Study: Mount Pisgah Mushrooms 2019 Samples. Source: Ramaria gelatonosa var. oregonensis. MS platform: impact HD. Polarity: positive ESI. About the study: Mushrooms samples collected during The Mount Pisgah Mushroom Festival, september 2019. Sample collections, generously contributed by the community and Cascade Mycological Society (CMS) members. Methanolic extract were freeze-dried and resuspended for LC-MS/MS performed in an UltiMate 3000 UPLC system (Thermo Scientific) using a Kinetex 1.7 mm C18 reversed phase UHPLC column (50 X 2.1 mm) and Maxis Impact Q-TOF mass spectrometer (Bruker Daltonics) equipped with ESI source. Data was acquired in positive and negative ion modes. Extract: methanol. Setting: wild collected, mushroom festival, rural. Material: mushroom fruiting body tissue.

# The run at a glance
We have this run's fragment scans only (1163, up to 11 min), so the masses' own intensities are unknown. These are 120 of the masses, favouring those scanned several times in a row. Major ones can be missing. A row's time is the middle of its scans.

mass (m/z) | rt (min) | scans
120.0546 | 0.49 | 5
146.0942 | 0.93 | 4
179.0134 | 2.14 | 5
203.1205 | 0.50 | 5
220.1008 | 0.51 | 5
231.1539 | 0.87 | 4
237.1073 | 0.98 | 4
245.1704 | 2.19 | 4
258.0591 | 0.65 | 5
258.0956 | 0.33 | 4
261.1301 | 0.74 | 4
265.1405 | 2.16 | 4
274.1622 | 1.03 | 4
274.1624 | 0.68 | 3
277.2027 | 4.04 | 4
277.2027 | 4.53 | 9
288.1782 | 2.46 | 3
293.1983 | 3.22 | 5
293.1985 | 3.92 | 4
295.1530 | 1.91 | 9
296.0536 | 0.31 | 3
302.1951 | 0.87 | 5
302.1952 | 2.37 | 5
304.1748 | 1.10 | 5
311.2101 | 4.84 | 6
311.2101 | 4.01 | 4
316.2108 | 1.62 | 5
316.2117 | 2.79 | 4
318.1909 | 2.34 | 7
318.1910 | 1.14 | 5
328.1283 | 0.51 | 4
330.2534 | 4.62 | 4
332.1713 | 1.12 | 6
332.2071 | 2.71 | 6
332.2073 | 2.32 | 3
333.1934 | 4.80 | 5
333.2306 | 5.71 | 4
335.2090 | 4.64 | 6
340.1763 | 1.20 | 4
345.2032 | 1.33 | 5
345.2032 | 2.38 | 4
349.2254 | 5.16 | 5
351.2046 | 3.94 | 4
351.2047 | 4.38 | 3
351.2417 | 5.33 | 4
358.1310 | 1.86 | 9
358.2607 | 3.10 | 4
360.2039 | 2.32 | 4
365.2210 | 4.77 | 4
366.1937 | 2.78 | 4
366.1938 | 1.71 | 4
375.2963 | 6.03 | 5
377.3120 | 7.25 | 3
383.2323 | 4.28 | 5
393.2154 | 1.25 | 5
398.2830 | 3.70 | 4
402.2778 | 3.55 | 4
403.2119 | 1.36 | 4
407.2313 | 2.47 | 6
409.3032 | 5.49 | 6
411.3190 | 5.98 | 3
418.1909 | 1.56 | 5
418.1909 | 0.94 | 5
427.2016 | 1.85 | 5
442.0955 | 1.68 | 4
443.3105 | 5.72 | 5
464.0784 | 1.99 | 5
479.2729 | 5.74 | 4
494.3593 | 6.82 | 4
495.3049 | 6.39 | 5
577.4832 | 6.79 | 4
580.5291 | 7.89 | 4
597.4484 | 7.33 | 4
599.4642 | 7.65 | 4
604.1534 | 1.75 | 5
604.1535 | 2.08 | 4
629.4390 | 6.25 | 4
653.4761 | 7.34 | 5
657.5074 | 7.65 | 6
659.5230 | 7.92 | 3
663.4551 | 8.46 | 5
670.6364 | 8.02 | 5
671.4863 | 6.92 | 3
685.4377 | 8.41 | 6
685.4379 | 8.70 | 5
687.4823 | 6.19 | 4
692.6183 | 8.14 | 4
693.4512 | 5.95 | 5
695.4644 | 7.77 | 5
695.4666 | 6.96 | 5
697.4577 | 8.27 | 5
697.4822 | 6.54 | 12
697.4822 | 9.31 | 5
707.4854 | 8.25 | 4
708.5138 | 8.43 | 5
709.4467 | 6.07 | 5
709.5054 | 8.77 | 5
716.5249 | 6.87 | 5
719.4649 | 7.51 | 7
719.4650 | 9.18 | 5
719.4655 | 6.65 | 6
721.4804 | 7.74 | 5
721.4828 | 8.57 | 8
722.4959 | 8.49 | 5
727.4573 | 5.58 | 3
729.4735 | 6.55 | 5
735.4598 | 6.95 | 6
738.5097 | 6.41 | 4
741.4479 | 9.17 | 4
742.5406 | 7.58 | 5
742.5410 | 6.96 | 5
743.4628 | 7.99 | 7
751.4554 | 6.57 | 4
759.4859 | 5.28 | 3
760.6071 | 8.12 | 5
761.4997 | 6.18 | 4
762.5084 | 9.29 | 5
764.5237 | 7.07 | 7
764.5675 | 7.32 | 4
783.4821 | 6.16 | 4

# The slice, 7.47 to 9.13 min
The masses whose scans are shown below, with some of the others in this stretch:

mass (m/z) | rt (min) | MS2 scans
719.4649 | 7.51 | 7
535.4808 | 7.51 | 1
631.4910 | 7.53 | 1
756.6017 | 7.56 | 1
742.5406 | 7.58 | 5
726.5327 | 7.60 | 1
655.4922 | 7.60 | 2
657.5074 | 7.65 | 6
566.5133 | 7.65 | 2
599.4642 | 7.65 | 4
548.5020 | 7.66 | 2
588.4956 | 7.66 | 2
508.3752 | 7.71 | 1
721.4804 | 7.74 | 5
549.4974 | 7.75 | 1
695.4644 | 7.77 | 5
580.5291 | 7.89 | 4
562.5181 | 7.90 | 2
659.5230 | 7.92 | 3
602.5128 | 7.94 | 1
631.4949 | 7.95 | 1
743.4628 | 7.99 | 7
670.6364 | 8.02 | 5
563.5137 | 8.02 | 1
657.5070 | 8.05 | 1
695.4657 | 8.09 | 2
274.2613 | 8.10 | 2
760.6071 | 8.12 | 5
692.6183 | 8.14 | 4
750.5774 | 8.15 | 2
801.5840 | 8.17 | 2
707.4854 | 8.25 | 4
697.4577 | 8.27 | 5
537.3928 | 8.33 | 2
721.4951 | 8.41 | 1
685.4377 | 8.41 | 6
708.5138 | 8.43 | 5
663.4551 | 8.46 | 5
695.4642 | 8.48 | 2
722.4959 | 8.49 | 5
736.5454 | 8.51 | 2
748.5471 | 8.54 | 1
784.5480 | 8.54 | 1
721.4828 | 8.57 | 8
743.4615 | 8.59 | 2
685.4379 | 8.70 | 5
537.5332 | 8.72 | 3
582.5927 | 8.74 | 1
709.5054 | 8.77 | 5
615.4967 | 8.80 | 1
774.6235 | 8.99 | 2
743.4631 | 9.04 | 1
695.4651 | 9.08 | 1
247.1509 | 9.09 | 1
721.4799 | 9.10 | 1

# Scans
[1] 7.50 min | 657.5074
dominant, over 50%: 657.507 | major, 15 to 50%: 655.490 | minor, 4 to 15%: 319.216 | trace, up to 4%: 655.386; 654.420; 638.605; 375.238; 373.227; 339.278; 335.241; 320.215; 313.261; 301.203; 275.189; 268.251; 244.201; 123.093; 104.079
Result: Tentative formulas, best first: C36H69N2O8+ 0.21. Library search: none.

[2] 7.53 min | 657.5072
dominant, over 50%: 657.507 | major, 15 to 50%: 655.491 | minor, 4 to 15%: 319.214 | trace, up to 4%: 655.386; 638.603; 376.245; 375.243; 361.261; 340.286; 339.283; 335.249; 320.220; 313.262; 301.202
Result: Best ion formula, uncertain: C39H70NaO6+. The call may need more than this one scan.

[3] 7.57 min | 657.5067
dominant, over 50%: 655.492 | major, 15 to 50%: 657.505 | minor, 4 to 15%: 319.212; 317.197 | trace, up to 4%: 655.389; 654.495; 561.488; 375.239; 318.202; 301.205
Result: Tentative formulas, best first: C36H69N2O8+ 0.33. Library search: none.

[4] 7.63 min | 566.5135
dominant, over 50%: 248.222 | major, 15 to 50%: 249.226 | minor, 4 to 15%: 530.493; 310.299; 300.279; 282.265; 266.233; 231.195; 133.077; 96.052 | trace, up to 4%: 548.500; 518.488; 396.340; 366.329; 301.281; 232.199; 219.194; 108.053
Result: Tentative formulas, best first: C35H68NO4+ 0.45. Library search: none.

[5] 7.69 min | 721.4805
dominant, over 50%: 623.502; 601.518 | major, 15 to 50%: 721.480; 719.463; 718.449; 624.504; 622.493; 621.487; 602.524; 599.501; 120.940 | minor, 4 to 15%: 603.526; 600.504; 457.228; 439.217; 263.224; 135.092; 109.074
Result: Best ion formula, uncertain: C39H71NaO8P+. (p = 0.55).
Peak assignments:
- 599.501 C37H68NaO4+
- 601.518 C37H70NaO4+
- 623.502 C39H68NaO4+
- 721.480 C39H71NaO8P+ (precursor)

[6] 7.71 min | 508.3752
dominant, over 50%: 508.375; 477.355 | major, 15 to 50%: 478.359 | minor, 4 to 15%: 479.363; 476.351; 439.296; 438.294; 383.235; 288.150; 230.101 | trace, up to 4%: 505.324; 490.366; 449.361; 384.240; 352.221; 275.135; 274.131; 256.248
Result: Tentative formulas, best first: C28H50N3O5+ 0.33. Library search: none.

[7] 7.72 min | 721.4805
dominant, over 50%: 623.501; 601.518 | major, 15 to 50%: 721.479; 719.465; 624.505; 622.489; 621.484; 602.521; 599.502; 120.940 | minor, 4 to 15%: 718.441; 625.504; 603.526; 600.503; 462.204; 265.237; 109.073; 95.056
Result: Best ion formula, uncertain: C39H71NaO8P+. (p = 0.55).
Peak assignments:
- 599.502 C37H68NaO4+
- 601.518 C37H70NaO4+
- 623.501 C39H68NaO4+
- 721.479 C39H71NaO8P+ (precursor)

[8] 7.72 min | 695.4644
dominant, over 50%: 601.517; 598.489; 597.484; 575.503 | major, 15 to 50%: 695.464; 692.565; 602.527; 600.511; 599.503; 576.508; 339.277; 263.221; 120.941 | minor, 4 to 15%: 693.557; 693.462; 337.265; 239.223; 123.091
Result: [M+Na]+ of PA 34:2, C37H69O8P. This scan alone may not settle the call. (p = 0.90).
Peak assignments:
- 263.221 C14H31O4+
- 575.503 C35H68NaO4+
- 597.484 C37H66NaO4+
- 599.503 C37H68NaO4+

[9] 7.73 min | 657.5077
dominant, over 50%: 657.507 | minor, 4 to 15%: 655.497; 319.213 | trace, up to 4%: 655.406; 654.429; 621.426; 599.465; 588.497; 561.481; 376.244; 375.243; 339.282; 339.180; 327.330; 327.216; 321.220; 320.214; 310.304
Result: Best ion formula, uncertain: C39H70NaO6+. The call may need more than this one scan. (p = 0.57).
Peak assignments:
- 319.213 C16H31O6+
- 339.180 C18H27O6+
- 657.507 C39H70NaO6+ (precursor)

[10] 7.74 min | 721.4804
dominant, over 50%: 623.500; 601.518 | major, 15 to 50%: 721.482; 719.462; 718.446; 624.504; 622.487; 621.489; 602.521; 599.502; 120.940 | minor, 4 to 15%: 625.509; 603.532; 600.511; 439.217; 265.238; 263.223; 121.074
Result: Best ion formula, uncertain: C39H71NaO8P+. (p = 0.55).
Peak assignments:
- 263.223 C14H31O4+
- 599.502 C37H68NaO4+
- 601.518 C37H70NaO4+
- 623.500 C39H68NaO4+
- 721.482 C39H71NaO8P+ (precursor)

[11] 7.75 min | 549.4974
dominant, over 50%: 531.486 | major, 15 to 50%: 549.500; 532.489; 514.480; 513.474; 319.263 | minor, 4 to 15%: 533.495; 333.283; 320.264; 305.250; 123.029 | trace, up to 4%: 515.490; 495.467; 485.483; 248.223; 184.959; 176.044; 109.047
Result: Losses from the precursor: H2O to 531.486, 2 H2O to 513.474. No formula scored well. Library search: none.

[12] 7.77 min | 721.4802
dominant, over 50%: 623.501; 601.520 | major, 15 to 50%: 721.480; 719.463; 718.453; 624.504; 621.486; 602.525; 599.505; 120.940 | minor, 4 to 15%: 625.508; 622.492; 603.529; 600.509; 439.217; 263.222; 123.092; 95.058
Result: Best ion formula, uncertain: C39H71NaO8P+. (p = 0.55).
Peak assignments:
- 263.222 C14H31O4+
- 601.520 C37H70NaO4+
- 623.501 C39H68NaO4+
- 721.480 C39H71NaO8P+ (precursor)

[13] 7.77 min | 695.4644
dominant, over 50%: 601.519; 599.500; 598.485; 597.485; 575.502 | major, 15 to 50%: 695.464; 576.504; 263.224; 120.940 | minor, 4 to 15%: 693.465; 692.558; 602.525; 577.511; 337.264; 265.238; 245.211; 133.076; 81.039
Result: Composition C37H69NaO8P+; not identified further. This scan alone may not settle the call.

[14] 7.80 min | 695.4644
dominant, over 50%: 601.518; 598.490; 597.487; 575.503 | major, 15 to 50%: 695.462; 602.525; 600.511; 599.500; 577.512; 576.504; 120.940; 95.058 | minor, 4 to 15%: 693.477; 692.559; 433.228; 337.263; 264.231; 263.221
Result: Composition C37H69NaO8P+; not identified further. This scan alone may not settle the call.

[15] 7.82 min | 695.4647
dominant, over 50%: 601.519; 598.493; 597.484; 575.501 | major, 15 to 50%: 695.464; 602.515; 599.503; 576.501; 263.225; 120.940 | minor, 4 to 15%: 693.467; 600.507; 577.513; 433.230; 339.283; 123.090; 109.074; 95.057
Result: [M+Na]+ of PA 34:2, C37H69O8P. This scan alone may not settle the call. (p = 0.90).
Peak assignments:
- 575.501 C35H68NaO4+
- 597.484 C37H66NaO4+
- 598.493 C37H67NaO4+•
- 599.503 C37H68NaO4+
- 695.464 C37H69NaO8P+ (precursor)

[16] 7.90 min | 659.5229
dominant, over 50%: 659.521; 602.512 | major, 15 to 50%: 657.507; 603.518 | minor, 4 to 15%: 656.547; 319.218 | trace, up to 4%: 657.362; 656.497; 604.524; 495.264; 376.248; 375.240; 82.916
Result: Reads as inorganic or metal-containing ion. (p = 0.80)

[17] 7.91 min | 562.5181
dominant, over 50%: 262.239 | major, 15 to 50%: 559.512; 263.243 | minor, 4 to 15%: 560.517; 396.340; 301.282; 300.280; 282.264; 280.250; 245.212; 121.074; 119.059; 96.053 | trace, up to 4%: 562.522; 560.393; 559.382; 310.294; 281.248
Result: Tentative formulas, best first: C36H68NO3+ 0.66. If right, neutral C36H67NO3, [M+H]+. Under C36H68NO3+: fragments: 262.239 C14H32NO3+, 245.212 C14H29O3+. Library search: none.

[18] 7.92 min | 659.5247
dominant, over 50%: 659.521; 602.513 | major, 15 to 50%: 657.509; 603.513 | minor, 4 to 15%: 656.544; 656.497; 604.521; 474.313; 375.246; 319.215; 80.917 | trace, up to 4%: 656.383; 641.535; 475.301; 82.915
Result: Reads as inorganic or metal-containing ion. (p = 0.80)

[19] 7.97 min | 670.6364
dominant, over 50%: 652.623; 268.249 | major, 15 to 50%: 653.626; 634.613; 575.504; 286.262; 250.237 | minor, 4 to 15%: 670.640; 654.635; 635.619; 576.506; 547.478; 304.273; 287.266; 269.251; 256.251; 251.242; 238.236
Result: Best ion formula, uncertain: C41H84NO5+. Much of the strong signal is not assigned to this ion.

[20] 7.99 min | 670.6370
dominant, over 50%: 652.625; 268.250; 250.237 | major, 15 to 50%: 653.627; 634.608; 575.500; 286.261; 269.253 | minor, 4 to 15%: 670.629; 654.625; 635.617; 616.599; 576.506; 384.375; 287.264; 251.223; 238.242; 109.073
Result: Best ion formula, uncertain: C41H84NO5+. Much of the strong signal is not assigned to this ion.

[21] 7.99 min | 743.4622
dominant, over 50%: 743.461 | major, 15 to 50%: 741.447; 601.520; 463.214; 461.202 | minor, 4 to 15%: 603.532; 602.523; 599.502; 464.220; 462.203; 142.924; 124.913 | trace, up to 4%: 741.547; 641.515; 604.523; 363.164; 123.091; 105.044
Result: By mass alone: 123.091 C7H11N2+, 105.044 C6H5N2+. No formula scored well. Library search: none.

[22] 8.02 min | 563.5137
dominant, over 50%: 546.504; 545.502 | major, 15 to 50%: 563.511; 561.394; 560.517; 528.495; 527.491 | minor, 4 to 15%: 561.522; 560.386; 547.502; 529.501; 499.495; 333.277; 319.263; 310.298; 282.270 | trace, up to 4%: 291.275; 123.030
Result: Losses from the precursor: H2O to 545.502, 2 H2O to 527.491. No formula scored well. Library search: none.

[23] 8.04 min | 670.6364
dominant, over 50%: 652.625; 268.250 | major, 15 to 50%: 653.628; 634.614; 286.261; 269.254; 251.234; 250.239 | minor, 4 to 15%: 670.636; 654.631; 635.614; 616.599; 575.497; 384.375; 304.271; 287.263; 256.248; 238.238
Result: Best ion formula, uncertain: C41H84NO5+. Much of the strong signal is not assigned to this ion.

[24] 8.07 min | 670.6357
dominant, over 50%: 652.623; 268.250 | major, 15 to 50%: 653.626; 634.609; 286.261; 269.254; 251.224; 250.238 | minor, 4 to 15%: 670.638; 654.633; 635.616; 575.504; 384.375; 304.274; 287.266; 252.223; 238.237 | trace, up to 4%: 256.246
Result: Best ion formula, uncertain: C41H84NO5+. Much of the strong signal is not assigned to this ion.

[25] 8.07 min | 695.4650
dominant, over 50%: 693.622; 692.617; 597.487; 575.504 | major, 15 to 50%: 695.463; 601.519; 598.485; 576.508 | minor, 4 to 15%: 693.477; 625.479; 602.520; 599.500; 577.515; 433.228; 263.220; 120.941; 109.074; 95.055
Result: Composition C37H69NaO8P+; not identified further.

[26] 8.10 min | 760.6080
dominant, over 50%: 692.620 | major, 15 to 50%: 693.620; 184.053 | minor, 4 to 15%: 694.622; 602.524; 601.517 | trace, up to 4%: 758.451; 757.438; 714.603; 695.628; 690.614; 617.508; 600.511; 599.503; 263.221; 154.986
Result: Best ion formula, uncertain: C46H82NO7+. This scan alone may not settle the call. (p = 0.72).
Peak assignments:
- 184.053 C12H8O2+•
- 601.517 C39H69O4+

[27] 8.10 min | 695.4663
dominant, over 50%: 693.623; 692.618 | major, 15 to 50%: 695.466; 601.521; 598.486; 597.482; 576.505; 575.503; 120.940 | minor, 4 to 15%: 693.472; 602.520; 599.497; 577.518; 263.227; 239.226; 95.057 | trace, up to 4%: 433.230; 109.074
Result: Composition C37H69NaO8P+; not identified further. Much of the strong signal is not assigned to this ion.

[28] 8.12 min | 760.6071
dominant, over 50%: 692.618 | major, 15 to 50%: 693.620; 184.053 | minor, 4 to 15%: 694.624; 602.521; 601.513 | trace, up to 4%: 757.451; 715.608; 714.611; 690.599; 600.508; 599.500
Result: Best ion formula, uncertain: C46H82NO7+. This scan alone may not settle the call. (p = 0.72)

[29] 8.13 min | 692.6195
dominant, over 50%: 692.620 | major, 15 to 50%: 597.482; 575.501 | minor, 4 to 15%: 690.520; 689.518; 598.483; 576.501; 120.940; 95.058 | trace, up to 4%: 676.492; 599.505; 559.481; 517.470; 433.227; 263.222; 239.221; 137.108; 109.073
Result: Best ion formula, uncertain: C41H83NNaO5+. This ion alone may not settle the call.

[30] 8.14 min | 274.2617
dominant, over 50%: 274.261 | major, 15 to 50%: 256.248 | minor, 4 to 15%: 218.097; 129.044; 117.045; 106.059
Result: No formula scored well. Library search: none.

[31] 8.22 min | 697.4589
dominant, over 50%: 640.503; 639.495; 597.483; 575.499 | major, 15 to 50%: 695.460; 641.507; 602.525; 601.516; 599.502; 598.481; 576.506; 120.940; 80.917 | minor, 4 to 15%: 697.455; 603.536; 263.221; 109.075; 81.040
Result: By mass alone: 109.075 C6H9N2+. No formula scored well. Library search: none.

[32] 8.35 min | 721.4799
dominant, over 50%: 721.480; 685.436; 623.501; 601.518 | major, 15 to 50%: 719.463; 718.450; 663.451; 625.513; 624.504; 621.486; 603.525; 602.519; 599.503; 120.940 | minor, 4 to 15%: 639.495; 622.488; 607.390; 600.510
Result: Best ion formula, uncertain: C39H71NaO8P+.

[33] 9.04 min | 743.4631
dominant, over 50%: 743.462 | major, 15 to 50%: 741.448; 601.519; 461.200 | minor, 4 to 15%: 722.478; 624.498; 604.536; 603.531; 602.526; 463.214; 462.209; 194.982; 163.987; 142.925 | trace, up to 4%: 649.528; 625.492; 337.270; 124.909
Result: Best ion formula, uncertain: C41H69NaO8P+. This ion alone may not settle the call.

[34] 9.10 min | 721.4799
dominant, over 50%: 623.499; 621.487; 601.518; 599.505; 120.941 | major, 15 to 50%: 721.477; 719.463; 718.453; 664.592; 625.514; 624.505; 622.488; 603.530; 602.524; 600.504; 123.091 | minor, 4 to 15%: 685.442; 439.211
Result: Best ion formula, uncertain: C39H71NaO8P+.

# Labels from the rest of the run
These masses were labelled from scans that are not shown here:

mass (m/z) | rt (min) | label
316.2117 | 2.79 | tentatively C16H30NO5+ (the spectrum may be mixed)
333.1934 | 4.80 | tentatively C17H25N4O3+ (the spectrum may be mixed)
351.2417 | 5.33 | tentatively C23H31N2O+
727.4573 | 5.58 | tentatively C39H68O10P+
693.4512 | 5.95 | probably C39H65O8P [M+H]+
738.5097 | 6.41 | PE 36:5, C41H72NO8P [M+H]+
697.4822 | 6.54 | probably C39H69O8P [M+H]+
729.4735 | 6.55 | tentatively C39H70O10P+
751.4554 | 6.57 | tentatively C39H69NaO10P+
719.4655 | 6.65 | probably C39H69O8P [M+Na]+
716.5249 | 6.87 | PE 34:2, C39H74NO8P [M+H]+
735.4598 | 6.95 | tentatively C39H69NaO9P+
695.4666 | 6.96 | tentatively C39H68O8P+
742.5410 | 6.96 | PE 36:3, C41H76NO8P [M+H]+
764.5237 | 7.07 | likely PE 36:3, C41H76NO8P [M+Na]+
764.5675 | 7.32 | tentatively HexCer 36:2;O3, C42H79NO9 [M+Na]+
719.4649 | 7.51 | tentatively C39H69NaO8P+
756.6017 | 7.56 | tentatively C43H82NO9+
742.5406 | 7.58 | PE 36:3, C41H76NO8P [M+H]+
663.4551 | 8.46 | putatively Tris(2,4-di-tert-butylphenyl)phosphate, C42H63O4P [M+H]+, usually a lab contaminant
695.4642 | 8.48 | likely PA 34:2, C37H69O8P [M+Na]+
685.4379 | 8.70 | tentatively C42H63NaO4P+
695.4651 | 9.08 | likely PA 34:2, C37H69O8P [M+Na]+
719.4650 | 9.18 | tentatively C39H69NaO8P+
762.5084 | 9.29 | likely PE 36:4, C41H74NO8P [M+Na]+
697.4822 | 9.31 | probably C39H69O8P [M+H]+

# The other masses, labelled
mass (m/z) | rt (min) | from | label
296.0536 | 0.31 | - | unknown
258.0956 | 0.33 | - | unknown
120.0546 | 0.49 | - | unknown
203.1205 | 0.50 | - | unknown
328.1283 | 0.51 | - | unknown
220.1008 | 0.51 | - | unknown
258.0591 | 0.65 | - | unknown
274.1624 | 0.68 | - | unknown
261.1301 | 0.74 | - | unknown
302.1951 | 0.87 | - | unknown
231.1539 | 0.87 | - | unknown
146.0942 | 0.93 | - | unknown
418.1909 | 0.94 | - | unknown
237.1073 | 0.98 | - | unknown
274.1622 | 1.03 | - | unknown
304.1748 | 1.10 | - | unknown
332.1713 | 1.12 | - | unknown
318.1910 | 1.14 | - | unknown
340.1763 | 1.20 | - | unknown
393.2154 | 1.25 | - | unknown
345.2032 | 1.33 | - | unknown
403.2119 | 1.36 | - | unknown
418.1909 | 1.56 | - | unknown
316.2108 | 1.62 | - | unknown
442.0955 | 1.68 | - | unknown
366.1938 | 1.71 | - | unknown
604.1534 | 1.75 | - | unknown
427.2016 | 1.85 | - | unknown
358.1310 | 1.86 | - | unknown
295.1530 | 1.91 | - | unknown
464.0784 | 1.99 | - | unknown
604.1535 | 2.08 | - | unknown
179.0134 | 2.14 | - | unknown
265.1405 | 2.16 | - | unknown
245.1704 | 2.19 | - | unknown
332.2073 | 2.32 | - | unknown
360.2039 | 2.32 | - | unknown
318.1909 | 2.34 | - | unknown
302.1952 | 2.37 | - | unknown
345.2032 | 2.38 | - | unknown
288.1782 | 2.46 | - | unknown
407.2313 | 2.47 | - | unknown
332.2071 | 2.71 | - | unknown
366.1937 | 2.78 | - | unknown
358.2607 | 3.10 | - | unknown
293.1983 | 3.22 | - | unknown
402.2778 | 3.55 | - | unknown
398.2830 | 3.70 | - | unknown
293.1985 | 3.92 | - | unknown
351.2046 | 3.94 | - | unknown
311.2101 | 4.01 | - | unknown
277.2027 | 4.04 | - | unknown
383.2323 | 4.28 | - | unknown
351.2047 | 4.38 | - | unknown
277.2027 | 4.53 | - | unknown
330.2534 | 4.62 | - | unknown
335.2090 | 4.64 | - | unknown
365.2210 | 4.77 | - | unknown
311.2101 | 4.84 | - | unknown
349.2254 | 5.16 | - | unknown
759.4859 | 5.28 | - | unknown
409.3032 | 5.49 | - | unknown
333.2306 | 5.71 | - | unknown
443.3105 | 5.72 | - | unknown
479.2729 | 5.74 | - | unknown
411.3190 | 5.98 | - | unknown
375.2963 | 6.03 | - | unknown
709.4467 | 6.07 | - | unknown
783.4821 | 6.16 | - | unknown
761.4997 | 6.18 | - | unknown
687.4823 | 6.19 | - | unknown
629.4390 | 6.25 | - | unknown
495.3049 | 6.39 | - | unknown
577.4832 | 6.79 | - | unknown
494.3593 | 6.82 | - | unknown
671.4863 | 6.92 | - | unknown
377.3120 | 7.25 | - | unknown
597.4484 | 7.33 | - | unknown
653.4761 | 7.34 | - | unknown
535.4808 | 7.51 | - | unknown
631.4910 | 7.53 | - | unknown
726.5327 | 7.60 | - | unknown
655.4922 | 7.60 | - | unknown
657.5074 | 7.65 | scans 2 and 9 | tentatively C39H70NaO6+
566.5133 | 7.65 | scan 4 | unknown
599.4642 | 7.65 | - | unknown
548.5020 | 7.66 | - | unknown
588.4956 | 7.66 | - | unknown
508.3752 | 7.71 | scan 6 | unknown
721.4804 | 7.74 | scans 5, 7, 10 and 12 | tentatively C39H71NaO8P+
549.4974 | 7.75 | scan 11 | unknown
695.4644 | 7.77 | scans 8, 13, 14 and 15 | likely PA 34:2, C37H69O8P [M+Na]+
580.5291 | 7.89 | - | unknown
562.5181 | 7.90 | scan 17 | unknown
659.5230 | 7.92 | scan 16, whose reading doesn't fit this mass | unknown
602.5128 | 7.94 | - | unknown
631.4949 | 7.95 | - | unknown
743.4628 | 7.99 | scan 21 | unknown
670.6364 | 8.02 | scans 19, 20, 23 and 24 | tentatively C41H84NO5+ (the spectrum may be mixed)
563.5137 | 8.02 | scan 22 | unknown
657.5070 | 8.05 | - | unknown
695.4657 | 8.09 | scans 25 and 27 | probably C37H69NaO8P+
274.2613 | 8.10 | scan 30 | unknown
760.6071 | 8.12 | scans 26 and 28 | tentatively C46H82NO7+
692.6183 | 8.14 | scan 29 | tentatively C41H83NNaO5+
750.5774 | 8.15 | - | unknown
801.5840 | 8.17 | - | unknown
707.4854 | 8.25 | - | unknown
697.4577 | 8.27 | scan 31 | unknown
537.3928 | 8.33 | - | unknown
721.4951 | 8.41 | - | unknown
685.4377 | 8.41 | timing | probably [M+Na]+ of the molecule that gives 663.4551 (putatively Tris(2,4-di-tert-butylphenyl)phosphate), usually a lab contaminant
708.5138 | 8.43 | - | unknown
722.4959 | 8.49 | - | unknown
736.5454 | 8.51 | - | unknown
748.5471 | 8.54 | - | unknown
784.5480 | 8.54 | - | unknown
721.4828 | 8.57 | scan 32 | tentatively C39H71NaO8P+
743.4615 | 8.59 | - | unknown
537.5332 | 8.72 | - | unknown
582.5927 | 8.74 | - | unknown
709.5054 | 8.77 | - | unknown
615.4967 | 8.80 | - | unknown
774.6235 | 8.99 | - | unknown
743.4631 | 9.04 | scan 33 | tentatively C41H69NaO8P+
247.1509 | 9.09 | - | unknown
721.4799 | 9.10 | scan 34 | tentatively C39H71NaO8P+
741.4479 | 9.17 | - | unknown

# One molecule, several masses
- At 8.46 min, 2 masses probably come from one molecule, putatively Tris(2,4-di-tert-butylphenyl)phosphate (C42H63O4P), usually a lab contaminant: 663.4551 [M+H]+ and 685.4377 [M+Na]+.